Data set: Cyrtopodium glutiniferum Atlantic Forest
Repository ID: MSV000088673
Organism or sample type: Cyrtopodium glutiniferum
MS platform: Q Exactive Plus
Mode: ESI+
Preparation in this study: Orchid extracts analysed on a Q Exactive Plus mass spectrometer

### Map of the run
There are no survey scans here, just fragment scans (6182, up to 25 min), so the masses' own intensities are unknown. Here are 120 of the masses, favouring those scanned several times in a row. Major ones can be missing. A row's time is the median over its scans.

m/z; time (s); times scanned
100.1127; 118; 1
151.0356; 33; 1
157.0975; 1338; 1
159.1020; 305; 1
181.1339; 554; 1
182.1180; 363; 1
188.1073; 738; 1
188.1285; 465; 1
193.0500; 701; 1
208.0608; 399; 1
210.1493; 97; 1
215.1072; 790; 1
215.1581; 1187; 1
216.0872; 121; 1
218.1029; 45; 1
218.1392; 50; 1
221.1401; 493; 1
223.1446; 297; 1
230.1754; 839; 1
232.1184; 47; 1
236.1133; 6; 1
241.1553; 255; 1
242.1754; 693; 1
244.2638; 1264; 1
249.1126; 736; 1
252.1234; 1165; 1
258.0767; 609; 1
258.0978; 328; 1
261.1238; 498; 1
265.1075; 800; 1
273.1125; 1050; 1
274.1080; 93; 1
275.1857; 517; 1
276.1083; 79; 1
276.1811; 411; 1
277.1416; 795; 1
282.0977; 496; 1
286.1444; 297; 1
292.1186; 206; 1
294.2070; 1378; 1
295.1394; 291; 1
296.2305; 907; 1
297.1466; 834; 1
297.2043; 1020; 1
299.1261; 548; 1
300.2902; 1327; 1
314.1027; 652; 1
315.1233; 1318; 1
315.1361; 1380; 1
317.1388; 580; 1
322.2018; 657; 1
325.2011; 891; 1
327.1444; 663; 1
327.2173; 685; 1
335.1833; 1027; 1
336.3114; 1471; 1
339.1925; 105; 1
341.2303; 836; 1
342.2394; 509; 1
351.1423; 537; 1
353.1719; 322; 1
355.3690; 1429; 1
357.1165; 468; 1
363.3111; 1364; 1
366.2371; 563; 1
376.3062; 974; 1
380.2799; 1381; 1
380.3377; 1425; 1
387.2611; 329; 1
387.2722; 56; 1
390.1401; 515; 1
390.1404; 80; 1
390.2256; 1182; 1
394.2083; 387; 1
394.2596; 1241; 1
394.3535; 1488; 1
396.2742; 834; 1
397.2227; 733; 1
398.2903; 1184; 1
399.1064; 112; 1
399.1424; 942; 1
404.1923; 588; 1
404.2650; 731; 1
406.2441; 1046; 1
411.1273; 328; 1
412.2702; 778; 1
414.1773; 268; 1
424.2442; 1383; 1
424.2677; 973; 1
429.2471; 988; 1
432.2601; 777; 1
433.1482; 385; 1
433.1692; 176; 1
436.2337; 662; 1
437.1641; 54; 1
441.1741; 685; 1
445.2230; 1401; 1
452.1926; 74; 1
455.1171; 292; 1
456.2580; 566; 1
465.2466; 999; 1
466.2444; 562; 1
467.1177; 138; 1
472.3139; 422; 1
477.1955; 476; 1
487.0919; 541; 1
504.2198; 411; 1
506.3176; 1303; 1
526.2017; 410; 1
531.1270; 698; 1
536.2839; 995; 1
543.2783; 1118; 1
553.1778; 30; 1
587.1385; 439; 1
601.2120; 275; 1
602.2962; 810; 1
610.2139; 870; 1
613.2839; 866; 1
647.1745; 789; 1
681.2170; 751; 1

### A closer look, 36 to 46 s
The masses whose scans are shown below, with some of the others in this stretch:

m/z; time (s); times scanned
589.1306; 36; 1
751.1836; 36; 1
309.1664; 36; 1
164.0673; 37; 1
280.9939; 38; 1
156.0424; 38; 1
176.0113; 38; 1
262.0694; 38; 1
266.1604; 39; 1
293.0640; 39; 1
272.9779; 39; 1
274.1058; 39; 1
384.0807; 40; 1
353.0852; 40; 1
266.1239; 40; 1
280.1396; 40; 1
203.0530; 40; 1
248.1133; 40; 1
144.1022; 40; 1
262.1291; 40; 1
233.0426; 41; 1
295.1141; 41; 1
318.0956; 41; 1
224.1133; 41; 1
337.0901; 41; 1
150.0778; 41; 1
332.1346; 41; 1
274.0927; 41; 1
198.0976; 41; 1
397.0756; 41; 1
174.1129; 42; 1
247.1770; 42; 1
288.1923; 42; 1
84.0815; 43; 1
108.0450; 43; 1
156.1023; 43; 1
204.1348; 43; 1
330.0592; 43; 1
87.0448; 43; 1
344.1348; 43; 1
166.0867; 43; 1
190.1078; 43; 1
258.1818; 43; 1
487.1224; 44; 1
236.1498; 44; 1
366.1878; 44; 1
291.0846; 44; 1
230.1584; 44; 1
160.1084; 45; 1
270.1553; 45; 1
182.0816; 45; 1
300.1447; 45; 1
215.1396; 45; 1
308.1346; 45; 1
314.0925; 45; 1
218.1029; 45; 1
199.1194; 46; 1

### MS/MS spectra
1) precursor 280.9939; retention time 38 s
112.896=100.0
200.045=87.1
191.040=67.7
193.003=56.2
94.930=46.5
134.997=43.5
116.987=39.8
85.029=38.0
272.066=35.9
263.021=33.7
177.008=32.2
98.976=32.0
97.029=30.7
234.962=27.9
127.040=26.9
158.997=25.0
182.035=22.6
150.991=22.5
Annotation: Likely inorganic or metal-containing ion. This scan alone may not settle the call. Estimated probability 0.78.

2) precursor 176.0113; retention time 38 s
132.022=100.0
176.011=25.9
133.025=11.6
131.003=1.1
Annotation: Ion formula probably C7H7KNO2+. This ion alone may not settle the call. Estimated probability 0.83.
Peak formulas, by exact mass:
- 176.011: C7H7KNO2+ precursor
- 132.022: C6H7KN+ (loss of CO2)

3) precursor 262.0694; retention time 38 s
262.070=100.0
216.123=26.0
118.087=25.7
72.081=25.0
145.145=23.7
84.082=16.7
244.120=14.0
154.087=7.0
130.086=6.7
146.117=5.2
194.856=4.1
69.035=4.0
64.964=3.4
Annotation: Ion formula probably C8H17KNO6+. This ion alone may not settle the call. Estimated probability 0.66.
Peak formulas, by exact mass:
- 262.070: C8H17KNO6+ precursor
- 154.087: C8H12NO2+
- 130.086: C6H12NO2+
- 118.087: C5H12NO2+
- 84.082: C5H10N+
- 72.081: C4H10N+
- 69.035: C4H5O+

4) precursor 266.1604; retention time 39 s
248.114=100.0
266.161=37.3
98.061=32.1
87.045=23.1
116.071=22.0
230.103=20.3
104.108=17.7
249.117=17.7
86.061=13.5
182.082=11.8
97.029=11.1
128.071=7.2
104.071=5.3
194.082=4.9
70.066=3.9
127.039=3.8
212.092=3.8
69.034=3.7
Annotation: Ion formula C11H24NO6+; adduct and structure open.

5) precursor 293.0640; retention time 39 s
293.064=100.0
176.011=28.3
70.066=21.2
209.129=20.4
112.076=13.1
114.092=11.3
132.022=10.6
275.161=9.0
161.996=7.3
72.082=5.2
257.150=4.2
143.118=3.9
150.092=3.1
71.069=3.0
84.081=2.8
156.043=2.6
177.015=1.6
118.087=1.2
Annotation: Low-mass fragments fit 114.092 C6H12NO+, 112.076 C6H10NO+, 84.081 C5H10N+, 72.082 C4H10N+, 70.066 C4H8N+.

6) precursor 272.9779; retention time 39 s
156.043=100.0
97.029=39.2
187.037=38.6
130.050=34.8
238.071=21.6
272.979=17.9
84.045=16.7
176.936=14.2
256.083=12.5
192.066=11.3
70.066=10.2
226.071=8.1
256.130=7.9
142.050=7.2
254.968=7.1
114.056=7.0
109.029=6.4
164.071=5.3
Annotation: Low-mass fragments fit 109.029 C6H5O2+, 70.066 C4H8N+.

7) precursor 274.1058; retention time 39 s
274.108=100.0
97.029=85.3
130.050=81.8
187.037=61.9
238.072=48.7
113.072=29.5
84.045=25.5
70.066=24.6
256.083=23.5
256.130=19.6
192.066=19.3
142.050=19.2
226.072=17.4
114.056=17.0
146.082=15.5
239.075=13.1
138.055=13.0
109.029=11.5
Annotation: Low-mass fragments fit 146.082 C6H12NO3+, 142.050 C6H8NO3+, 138.055 C7H8NO2+, 130.050 C5H8NO3+, 114.056 C5H8NO2+, 113.072 C5H9N2O+, 109.029 C6H5O2+, 97.029 C5H5O2+, 84.045 C4H6NO+, 70.066 C4H8N+.

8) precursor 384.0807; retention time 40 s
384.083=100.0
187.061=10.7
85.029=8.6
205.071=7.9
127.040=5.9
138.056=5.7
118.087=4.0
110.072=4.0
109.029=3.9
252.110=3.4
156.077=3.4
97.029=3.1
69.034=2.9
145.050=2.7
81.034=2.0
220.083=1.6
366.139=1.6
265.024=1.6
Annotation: Formula candidates: C11H19N3O10P+, score 0.62. Top candidate: [M+H]+ of C11H18N3O10P. Under C11H19N3O10P+: fragments: 265.024 C7H10N2O7P+, 220.083 C8H14NO6+, 205.071 C8H13O6+, 187.061 C8H11O5+, 156.077 C6H10N3O2+, 145.050 C6H9O4+, 138.056 C7H8NO2+, 127.040 C6H7O3+, 118.087 C5H12NO2+, 110.072 C5H8N3+, 109.029 C6H5O2+, 97.029 C5H5O2+, 85.029 C4H5O2+, 81.034 C5H5O+, 69.034 C4H5O+.

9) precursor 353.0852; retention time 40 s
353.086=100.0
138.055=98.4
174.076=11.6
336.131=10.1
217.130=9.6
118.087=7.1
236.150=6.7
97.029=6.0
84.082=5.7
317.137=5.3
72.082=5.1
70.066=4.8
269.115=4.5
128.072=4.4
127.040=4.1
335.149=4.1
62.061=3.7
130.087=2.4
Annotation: Low-mass fragments fit 138.055 C7H8NO2+, 118.087 C5H12NO2+, 97.029 C5H5O2+, 84.082 C5H10N+, 72.082 C4H10N+.

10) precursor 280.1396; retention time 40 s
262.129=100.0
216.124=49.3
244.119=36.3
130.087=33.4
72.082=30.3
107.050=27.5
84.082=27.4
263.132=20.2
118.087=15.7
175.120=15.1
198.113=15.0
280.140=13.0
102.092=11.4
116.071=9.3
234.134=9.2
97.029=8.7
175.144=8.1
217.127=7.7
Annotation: Ion C11H22NO7+, likely [M+H]+ of C11H21NO7; structure open. Estimated probability 0.97. Class: Carboxylic acids and derivatives.
Peak formulas, by exact mass:
- 280.140: C11H22NO7+ precursor
- 262.129: C11H20NO6+ (loss of H2O)
- 244.119: C11H18NO5+ (loss of 2 H2O)
- 234.134: C10H20NO5+ (loss of CH2O2)
- 216.124: C10H18NO4+ (loss of CH2O2 + H2O)
- 198.113: C10H16NO3+
- 130.087: C6H12NO2+
- 118.087: C5H12NO2+
- 116.071: C5H10NO2+
- 107.050: C7H7O+
- 102.092: C5H12NO+
- 97.029: C5H5O2+
- 84.082: C5H10N+
- 72.082: C4H10N+
Chance of each structure for C11H21NO7 [M+H]+:
- 0.15 N-(1-Deoxy-1-fructosyl)valine, CC(C)C(NCC1(O)OC(CO)C(O)C1O)C(=O)O
- 0.08 CC(C)C(NCC(=O)C(O)C(O)C(O)CO)C(=O)O
- 0.07 N-(1-deoxy-fructopyranos-1-yl)-valine betaine, CC(C)C(NCC1(O)OCC(O)C(O)C1O)C(=O)O
- 0.70 other

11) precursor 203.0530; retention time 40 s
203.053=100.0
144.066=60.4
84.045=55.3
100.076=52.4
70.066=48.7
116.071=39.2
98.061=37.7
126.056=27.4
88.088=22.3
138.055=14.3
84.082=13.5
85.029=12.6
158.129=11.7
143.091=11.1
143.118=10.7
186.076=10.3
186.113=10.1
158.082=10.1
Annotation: Low-mass fragments fit 138.055 C7H8NO2+, 126.056 C6H8NO2+, 98.061 C5H8NO+, 84.045 C4H6NO+.

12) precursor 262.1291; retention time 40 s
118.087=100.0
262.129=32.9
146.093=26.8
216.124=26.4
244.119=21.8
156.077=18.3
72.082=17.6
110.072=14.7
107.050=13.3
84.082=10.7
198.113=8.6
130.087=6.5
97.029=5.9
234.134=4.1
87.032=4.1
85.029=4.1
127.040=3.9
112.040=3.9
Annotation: Elutes with scan 10, and together they fit one molecule, C11H21NO7, as [M+H]+ there and [M+H-H2O]+ here. The ion is then C11H20NO6+.
Peak formulas, by exact mass:
- 262.129: C11H20NO6+ precursor
- 244.119: C11H18NO5+ (loss of H2O)
- 234.134: C10H20NO5+ (loss of CO)
- 216.124: C10H18NO4+ (loss of CH2O2)
- 198.113: C10H16NO3+ (loss of CH2O2 + H2O)
- 130.087: C6H12NO2+
- 118.087: C5H12NO2+
- 107.050: C7H7O+
- 97.029: C5H5O2+
- 85.029: C4H5O2+
- 84.082: C5H10N+
- 72.082: C4H10N+

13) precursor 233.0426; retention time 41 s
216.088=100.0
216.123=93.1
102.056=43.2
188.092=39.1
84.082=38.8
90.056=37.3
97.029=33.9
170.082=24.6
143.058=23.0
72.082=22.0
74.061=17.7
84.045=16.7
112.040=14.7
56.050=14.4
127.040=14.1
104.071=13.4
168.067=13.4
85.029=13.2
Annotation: Low-mass fragments fit 127.040 C6H7O3+, 112.040 C5H6NO2+, 104.071 C4H10NO2+, 102.056 C4H8NO2+, 97.029 C5H5O2+, 90.056 C3H8NO2+, 85.029 C4H5O2+, 84.082 C5H10N+, 84.045 C4H6NO+, 74.061 C3H8NO+, 72.082 C4H10N+.

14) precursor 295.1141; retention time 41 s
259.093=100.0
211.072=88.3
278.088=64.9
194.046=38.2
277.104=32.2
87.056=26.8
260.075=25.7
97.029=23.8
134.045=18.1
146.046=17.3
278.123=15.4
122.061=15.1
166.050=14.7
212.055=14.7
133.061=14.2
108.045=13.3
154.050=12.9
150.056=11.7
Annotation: Ion C10H19N2O8+, likely [M+H]+ of C10H18N2O8; structure open. Estimated probability 0.99.
Peak formulas, by exact mass:
- 278.088: C10H16NO8+ (loss of NH3)
- 277.104: C10H17N2O7+ (loss of H2O)
- 259.093: C10H15N2O6+ (loss of 2 H2O)
- 211.072: C9H11N2O4+
- 194.046: C9H8NO4+
- 166.050: C8H8NO3+
- 154.050: C7H8NO3+
- 150.056: C8H8NO2+
- 146.046: C5H8NO4+
- 134.045: C4H8NO4+
- 133.061: C4H9N2O3+
- 122.061: C7H8NO+
- 108.045: C6H6NO+
- 97.029: C5H5O2+
- 87.056: C3H7N2O+
Chance of each structure for C10H18N2O8 [M+H]+:
- 0.19 Fructose-asparagine, NC(=O)CC(NCC(=O)C(O)C(O)C(O)CO)C(=O)O
- 0.03 NC(=O)CC(NC(C=O)C(O)C(O)C(O)CO)C(=O)O (in silico)
- 0.78 other

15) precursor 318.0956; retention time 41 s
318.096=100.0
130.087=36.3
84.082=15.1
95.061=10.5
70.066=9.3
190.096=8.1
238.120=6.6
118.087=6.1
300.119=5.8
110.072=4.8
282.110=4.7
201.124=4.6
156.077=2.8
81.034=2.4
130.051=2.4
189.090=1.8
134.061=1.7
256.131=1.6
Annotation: Elutes with scan 10, and together they fit one molecule, C11H21NO7, as [M+H]+ there and [M+K]+ here. So this ion is probably C11H21KNO7+.
Peak formulas, by exact mass:
- 318.096: C11H21KNO7+ precursor
- 134.061: C8H8NO+
- 130.087: C6H12NO2+
- 130.051: C5H8NO3+
- 118.087: C5H12NO2+
- 84.082: C5H10N+
- 81.034: C5H5O+
- 70.066: C4H8N+

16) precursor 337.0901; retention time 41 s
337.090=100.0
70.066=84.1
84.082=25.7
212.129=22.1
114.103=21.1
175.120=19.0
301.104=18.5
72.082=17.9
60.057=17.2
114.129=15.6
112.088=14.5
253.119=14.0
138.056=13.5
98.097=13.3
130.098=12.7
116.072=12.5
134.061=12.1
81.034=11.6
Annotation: Low-mass fragments fit 138.056 C7H8NO2+, 130.098 C5H12N3O+, 116.072 C5H10NO2+, 114.129 C7H16N+, 114.103 C5H12N3+, 112.088 C5H10N3+, 98.097 C6H12N+, 84.082 C5H10N+, 81.034 C5H5O+, 70.066 C4H8N+.

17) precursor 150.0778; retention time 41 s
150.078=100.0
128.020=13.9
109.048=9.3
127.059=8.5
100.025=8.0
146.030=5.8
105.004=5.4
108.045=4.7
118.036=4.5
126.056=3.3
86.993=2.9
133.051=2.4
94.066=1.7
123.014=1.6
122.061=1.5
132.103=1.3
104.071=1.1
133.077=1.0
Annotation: Ion formula probably C6H8N5+. The call may need more than this one scan.

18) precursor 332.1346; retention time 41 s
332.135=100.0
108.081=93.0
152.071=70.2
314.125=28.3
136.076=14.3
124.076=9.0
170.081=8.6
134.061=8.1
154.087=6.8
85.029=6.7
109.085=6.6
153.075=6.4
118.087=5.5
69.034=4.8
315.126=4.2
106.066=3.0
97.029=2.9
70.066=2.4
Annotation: Tentatively Pyridoxine + O-Hex, Cc1ncc(COC2OC(CO)C(O)C(O)C2O)c(CO)c1O or a related isomer (C14H21NO8, [M+H]+). Estimated probability 0.68.
Peak formulas, by exact mass:
- 332.135: C14H22NO8+ precursor
- 314.125: C14H20NO7+ (loss of H2O)
- 170.081: C8H12NO3+
- 154.087: C8H12NO2+
- 152.071: C8H10NO2+
- 136.076: C8H10NO+
- 134.061: C8H8NO+
- 124.076: C7H10NO+
- 118.087: C5H12NO2+
- 108.081: C7H10N+
- 85.029: C4H5O2+
- 69.034: C4H5O+
Chance of each structure for C14H21NO8 [M+H]+:
- 0.24 Pyridoxine + O-Hex, Cc1ncc(COC2OC(CO)C(O)C(O)C2O)c(CO)c1O
- 0.06 Cc1ncc(COCC2OC(O)C(O)C(O)C2O)c(CO)c1O
- 0.04 Cc1ncc(COC2(CO)OC(CO)C(O)C2O)c(CO)c1O
- 0.66 other

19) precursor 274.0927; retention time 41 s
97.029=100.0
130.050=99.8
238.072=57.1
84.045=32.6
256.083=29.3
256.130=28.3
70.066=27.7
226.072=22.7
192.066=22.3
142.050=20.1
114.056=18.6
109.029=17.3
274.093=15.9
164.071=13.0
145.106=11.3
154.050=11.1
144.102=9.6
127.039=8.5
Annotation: Ion formula C11H16NO7+; adduct and structure open. Estimated probability 0.99.
Peak formulas, by exact mass:
- 274.093: C11H16NO7+ precursor
- 256.083: C11H14NO6+ (loss of H2O)
- 238.072: C11H12NO5+ (loss of 2 H2O)
- 226.072: C10H12NO5+ (loss of CH4O2)
- 192.066: C10H10NO3+
- 164.071: C9H10NO2+
- 154.050: C7H8NO3+
- 144.102: C7H14NO2+
- 142.050: C6H8NO3+
- 130.050: C5H8NO3+
- 127.039: C6H7O3+
- 114.056: C5H8NO2+
- 109.029: C6H5O2+
- 97.029: C5H5O2+
- 84.045: C4H6NO+
- 70.066: C4H8N+
Chance of each structure for C11H17NO8 [M+H-H2O]+:
- 0.12 N-Fructosyl pyroglutamate, O=C(O)C1CCC(=O)N1CC1(O)OC(CO)C(O)C1O
- 0.07 O=C(O)C1CCC(=O)N1CC1(O)OCC(O)C(O)C1O
- 0.04 O=C(CN1C(=O)CCC1C(=O)O)C(O)C(O)C(O)CO
- 0.77 other

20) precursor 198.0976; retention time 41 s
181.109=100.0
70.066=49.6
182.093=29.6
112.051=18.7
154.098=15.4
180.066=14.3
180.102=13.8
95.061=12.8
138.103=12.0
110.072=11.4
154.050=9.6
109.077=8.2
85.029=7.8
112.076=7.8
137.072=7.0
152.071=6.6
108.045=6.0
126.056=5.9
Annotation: Ion formula probably C6H16NO6+. This scan alone may not settle the call. Much of the strong signal is not assigned to this ion.

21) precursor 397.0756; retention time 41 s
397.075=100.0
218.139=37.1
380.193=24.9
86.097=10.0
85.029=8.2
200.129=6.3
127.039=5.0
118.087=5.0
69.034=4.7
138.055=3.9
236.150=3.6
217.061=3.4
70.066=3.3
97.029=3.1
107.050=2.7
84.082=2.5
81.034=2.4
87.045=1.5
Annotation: Low-mass fragments fit 138.055 C7H8NO2+, 127.039 C6H7O3+, 118.087 C5H12NO2+, 107.050 C7H7O+, 97.029 C5H5O2+, 86.097 C5H12N+, 85.029 C4H5O2+, 84.082 C5H10N+, 81.034 C5H5O+, 70.066 C4H8N+, 69.034 C4H5O+.

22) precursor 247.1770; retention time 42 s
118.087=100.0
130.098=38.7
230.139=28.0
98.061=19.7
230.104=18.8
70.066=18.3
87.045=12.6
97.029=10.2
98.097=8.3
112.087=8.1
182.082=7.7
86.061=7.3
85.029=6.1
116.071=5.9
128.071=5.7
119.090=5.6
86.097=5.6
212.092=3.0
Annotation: Low-mass fragments fit 130.098 C5H12N3O+, 128.071 C6H10NO2+, 118.087 C5H12NO2+, 116.071 C5H10NO2+, 112.087 C5H10N3+, 98.097 C6H12N+, 98.061 C5H8NO+, 86.097 C5H12N+, 86.061 C4H8NO+, 70.066 C4H8N+. Formula candidates: C10H23N4O3+, score 0.36.

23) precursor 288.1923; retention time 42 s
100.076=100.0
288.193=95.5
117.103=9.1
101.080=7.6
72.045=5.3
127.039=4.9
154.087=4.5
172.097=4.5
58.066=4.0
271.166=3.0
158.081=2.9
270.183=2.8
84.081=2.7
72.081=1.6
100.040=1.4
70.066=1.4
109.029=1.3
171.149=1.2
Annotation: [M+H]+ of C13H25N3O4, probably N1-acetyl,N8-succinylspermidine, CC(=O)NCCCNCCCCNC(=O)CCC(=O)O. Estimated probability 0.73.
Peak formulas, by exact mass:
- 288.193: C13H26N3O4+ precursor
- 172.097: C8H14NO3+ from *CCCCNC(=O)CCC(=O)O
- 154.087: C8H12NO2+
- 127.039: C6H7O3+
- 117.103: C5H13N2O+ from *NCCCNC(C)=O
- 100.076: C5H10NO+ from *CCCNC(C)=O
- 72.045: C3H6NO+
- 58.066: C3H8N+
Chance of each structure for C13H25N3O4 [M+H]+:
- 0.73 N1-acetyl,N8-succinylspermidine, CC(=O)NCCCNCCCCNC(=O)CCC(=O)O
- 0.06 N1-succinyl,N8-acetylspermidine, CC(=O)NCCCCNCCCNC(=O)CCC(=O)O
- 0.21 other

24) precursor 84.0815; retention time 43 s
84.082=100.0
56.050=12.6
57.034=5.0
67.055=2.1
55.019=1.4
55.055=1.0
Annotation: Mass differences fit NH3 to 67.055, C2H4 to 56.050. Low-mass fragments fit 67.055 C5H7+.

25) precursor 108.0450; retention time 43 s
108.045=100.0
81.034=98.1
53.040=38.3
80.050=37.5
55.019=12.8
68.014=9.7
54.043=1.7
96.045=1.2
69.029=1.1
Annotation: Mass differences fit HCN to 81.034, CO to 80.050. Low-mass fragments fit 81.034 C5H5O+, 80.050 C5H6N+.

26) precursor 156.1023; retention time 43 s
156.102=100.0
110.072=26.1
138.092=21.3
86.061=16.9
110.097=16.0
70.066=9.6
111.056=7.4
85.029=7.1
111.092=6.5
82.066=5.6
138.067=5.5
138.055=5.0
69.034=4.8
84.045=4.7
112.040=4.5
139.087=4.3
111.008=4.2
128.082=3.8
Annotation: Ion C8H14NO2+, likely [M+H]+ of C8H13NO2; structure open. Estimated probability 0.82.
Peak formulas, by exact mass:
- 156.102: C8H14NO2+ precursor
- 138.092: C8H12NO+ (loss of H2O)
- 112.040: C5H6NO2+ (loss of C3H8)
- 110.097: C7H12N+ (loss of CH2O2)
- 86.061: C4H8NO+ (loss of C4H6O)
- 85.029: C4H5O2+ (loss of C4H9N)
- 84.045: C4H6NO+ (loss of C4H8O)
- 82.066: C5H8N+ (loss of C3H6O2)
- 70.066: C4H8N+ (loss of C4H6O2)
- 69.034: C4H5O+ (loss of C4H9NO)

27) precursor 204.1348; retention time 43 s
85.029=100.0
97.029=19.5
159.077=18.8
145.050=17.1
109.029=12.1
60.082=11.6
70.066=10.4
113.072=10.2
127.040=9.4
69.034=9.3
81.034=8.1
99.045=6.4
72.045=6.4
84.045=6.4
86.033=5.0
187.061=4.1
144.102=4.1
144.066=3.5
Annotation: Ion formula probably C8H18N3O3+. Estimated probability 0.65.
Peak formulas, by exact mass:
- 159.077: C6H11N2O3+ (loss of C2H7N)
- 144.102: C7H14NO2+ (loss of CH4N2O)
- 113.072: C5H9N2O+ (loss of C3H9NO2)
- 109.029: C6H5O2+
- 99.045: C5H7O2+
- 97.029: C5H5O2+
- 85.029: C4H5O2+
- 84.045: C4H6NO+
- 81.034: C5H5O+
- 72.045: C3H6NO+
- 70.066: C4H8N+
- 69.034: C4H5O+
- 60.082: C3H10N+

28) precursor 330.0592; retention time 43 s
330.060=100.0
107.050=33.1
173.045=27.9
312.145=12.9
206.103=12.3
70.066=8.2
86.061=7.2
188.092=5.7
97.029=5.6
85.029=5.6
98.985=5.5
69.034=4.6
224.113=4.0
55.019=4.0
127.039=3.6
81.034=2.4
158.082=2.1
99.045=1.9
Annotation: Ion formula C11H17KNO8+; adduct and structure open. This ion alone may not settle the call. Estimated probability 0.90.
Peak formulas, by exact mass:
- 330.060: C11H17KNO8+ precursor
- 206.103: C8H16NO5+
- 188.092: C8H14NO4+
- 173.045: C7H9O5+
- 158.082: C7H12NO3+
- 127.039: C6H7O3+
- 107.050: C7H7O+
- 99.045: C5H7O2+
- 98.985: C2H4KO2+
- 97.029: C5H5O2+
- 86.061: C4H8NO+
- 85.029: C4H5O2+
- 81.034: C5H5O+
- 70.066: C4H8N+
- 69.034: C4H5O+
- 55.019: C3H3O+

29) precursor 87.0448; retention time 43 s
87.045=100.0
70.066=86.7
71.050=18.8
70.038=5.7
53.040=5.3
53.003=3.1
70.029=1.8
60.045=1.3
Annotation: Low-mass fragments fit 71.050 C4H7O+.

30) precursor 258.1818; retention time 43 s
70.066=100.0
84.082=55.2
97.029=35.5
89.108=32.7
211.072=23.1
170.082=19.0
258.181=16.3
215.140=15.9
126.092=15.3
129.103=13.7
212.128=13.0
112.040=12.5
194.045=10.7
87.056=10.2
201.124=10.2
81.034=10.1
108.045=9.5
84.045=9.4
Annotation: Ion formula probably C12H24N3O3+. Estimated probability 0.51.
Peak formulas, by exact mass:
- 258.181: C12H24N3O3+ precursor
- 215.140: C10H19N2O3+ (loss of C2H5N)
- 201.124: C9H17N2O3+ (loss of C3H7N)
- 170.082: C8H12NO3+ (loss of C4H12N2)
- 129.103: C6H13N2O+
- 126.092: C7H12NO+
- 112.040: C5H6NO2+
- 108.045: C6H6NO+
- 97.029: C5H5O2+
- 89.108: C4H13N2+
- 87.056: C3H7N2O+
- 84.082: C5H10N+
- 84.045: C4H6NO+
- 81.034: C5H5O+
- 70.066: C4H8N+

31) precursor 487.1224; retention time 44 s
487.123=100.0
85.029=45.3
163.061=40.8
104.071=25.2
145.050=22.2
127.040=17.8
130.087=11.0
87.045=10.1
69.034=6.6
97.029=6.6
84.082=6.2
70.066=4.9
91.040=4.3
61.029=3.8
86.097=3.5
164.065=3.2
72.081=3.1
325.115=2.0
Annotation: Low-mass fragments fit 130.087 C6H12NO2+, 127.040 C6H7O3+, 104.071 C4H10NO2+, 97.029 C5H5O2+, 91.040 C3H7O3+, 87.045 C4H7O2+, 86.097 C5H12N+, 85.029 C4H5O2+, 84.082 C5H10N+, 72.081 C4H10N+, 70.066 C4H8N+, 69.034 C4H5O+, 61.029 C2H5O2+.

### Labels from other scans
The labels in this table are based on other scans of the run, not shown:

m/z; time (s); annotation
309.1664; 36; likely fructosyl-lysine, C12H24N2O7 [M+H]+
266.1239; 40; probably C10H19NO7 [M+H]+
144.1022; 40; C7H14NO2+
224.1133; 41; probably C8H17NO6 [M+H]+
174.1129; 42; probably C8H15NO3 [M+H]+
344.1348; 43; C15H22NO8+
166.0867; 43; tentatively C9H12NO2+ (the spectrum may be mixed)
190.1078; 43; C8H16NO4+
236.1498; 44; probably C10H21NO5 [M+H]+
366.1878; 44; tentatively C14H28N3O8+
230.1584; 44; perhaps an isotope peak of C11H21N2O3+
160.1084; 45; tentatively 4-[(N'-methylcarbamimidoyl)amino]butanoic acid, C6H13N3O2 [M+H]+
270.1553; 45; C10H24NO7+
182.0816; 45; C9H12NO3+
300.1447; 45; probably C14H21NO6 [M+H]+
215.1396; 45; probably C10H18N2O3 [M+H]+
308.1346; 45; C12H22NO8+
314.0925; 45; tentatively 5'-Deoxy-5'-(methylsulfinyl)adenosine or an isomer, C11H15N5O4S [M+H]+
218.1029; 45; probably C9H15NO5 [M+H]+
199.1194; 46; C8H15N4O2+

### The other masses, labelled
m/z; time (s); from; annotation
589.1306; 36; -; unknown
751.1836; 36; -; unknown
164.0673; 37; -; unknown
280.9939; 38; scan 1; probably an inorganic or metal-containing ion
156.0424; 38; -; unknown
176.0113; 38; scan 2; tentatively C7H7KNO2+
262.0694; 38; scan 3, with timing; probably [M+K]+ of the molecule that gives 224.1133 (C8H17NO6)
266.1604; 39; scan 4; probably C11H24NO6+
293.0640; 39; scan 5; unknown
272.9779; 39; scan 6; unknown
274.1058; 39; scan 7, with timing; probably [M+K]+ of the molecule that gives 236.1498 (C10H21NO5)
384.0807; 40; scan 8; unknown
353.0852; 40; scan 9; unknown
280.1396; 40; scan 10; probably C11H21NO7 [M+H]+
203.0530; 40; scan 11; unknown
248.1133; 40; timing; probably [M+H-H2O]+ of the molecule that gives 266.1239 (C10H19NO7)
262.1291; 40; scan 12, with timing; probably [M+H-H2O]+ of the molecule that gives 280.1396 (C11H21NO7)
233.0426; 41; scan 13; unknown
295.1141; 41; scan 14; probably C10H18N2O8 [M+H]+
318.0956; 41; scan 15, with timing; probably [M+K]+ of the molecule that gives 280.1396 (C11H21NO7)
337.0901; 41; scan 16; unknown
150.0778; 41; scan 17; tentatively C6H8N5+
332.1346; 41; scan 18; tentatively Pyridoxine + O-Hex or an isomer, C14H21NO8 [M+H]+
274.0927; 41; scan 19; C11H16NO7+
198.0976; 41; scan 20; tentatively C6H16NO6+ (the spectrum may be mixed)
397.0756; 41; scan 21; unknown
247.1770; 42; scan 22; unknown
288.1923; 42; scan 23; likely N1-acetyl,N8-succinylspermidine, C13H25N3O4 [M+H]+
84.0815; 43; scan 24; unknown
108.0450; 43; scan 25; unknown
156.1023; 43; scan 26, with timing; probably [M+H-H2O]+ of the molecule that gives 174.1129 (C8H15NO3)
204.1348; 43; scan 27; tentatively C8H18N3O3+
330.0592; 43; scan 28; probably C11H17KNO8+
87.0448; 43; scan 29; unknown
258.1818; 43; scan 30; tentatively C12H24N3O3+
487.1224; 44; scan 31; unknown
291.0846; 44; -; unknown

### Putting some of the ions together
- At 40 s, 2 masses probably come from one molecule, C10H19NO7: 266.1239 [M+H]+ and 248.1133 [M+H-H2O]+.
- At 40 s, 3 masses probably come from one molecule, C11H21NO7: 280.1396 [M+H]+, 318.0956 [M+K]+ and 262.1291 [M+H-H2O]+.
- At 41 s, 2 masses probably come from one molecule, C8H17NO6: 224.1133 [M+H]+ and 262.0694 [M+K]+.
- At 42 s, 2 masses probably come from one molecule, C8H15NO3: 174.1129 [M+H]+ and 156.1023 [M+H-H2O]+.
- At 44 s, 2 masses probably come from one molecule, C10H21NO5: 236.1498 [M+H]+ and 274.1058 [M+K]+.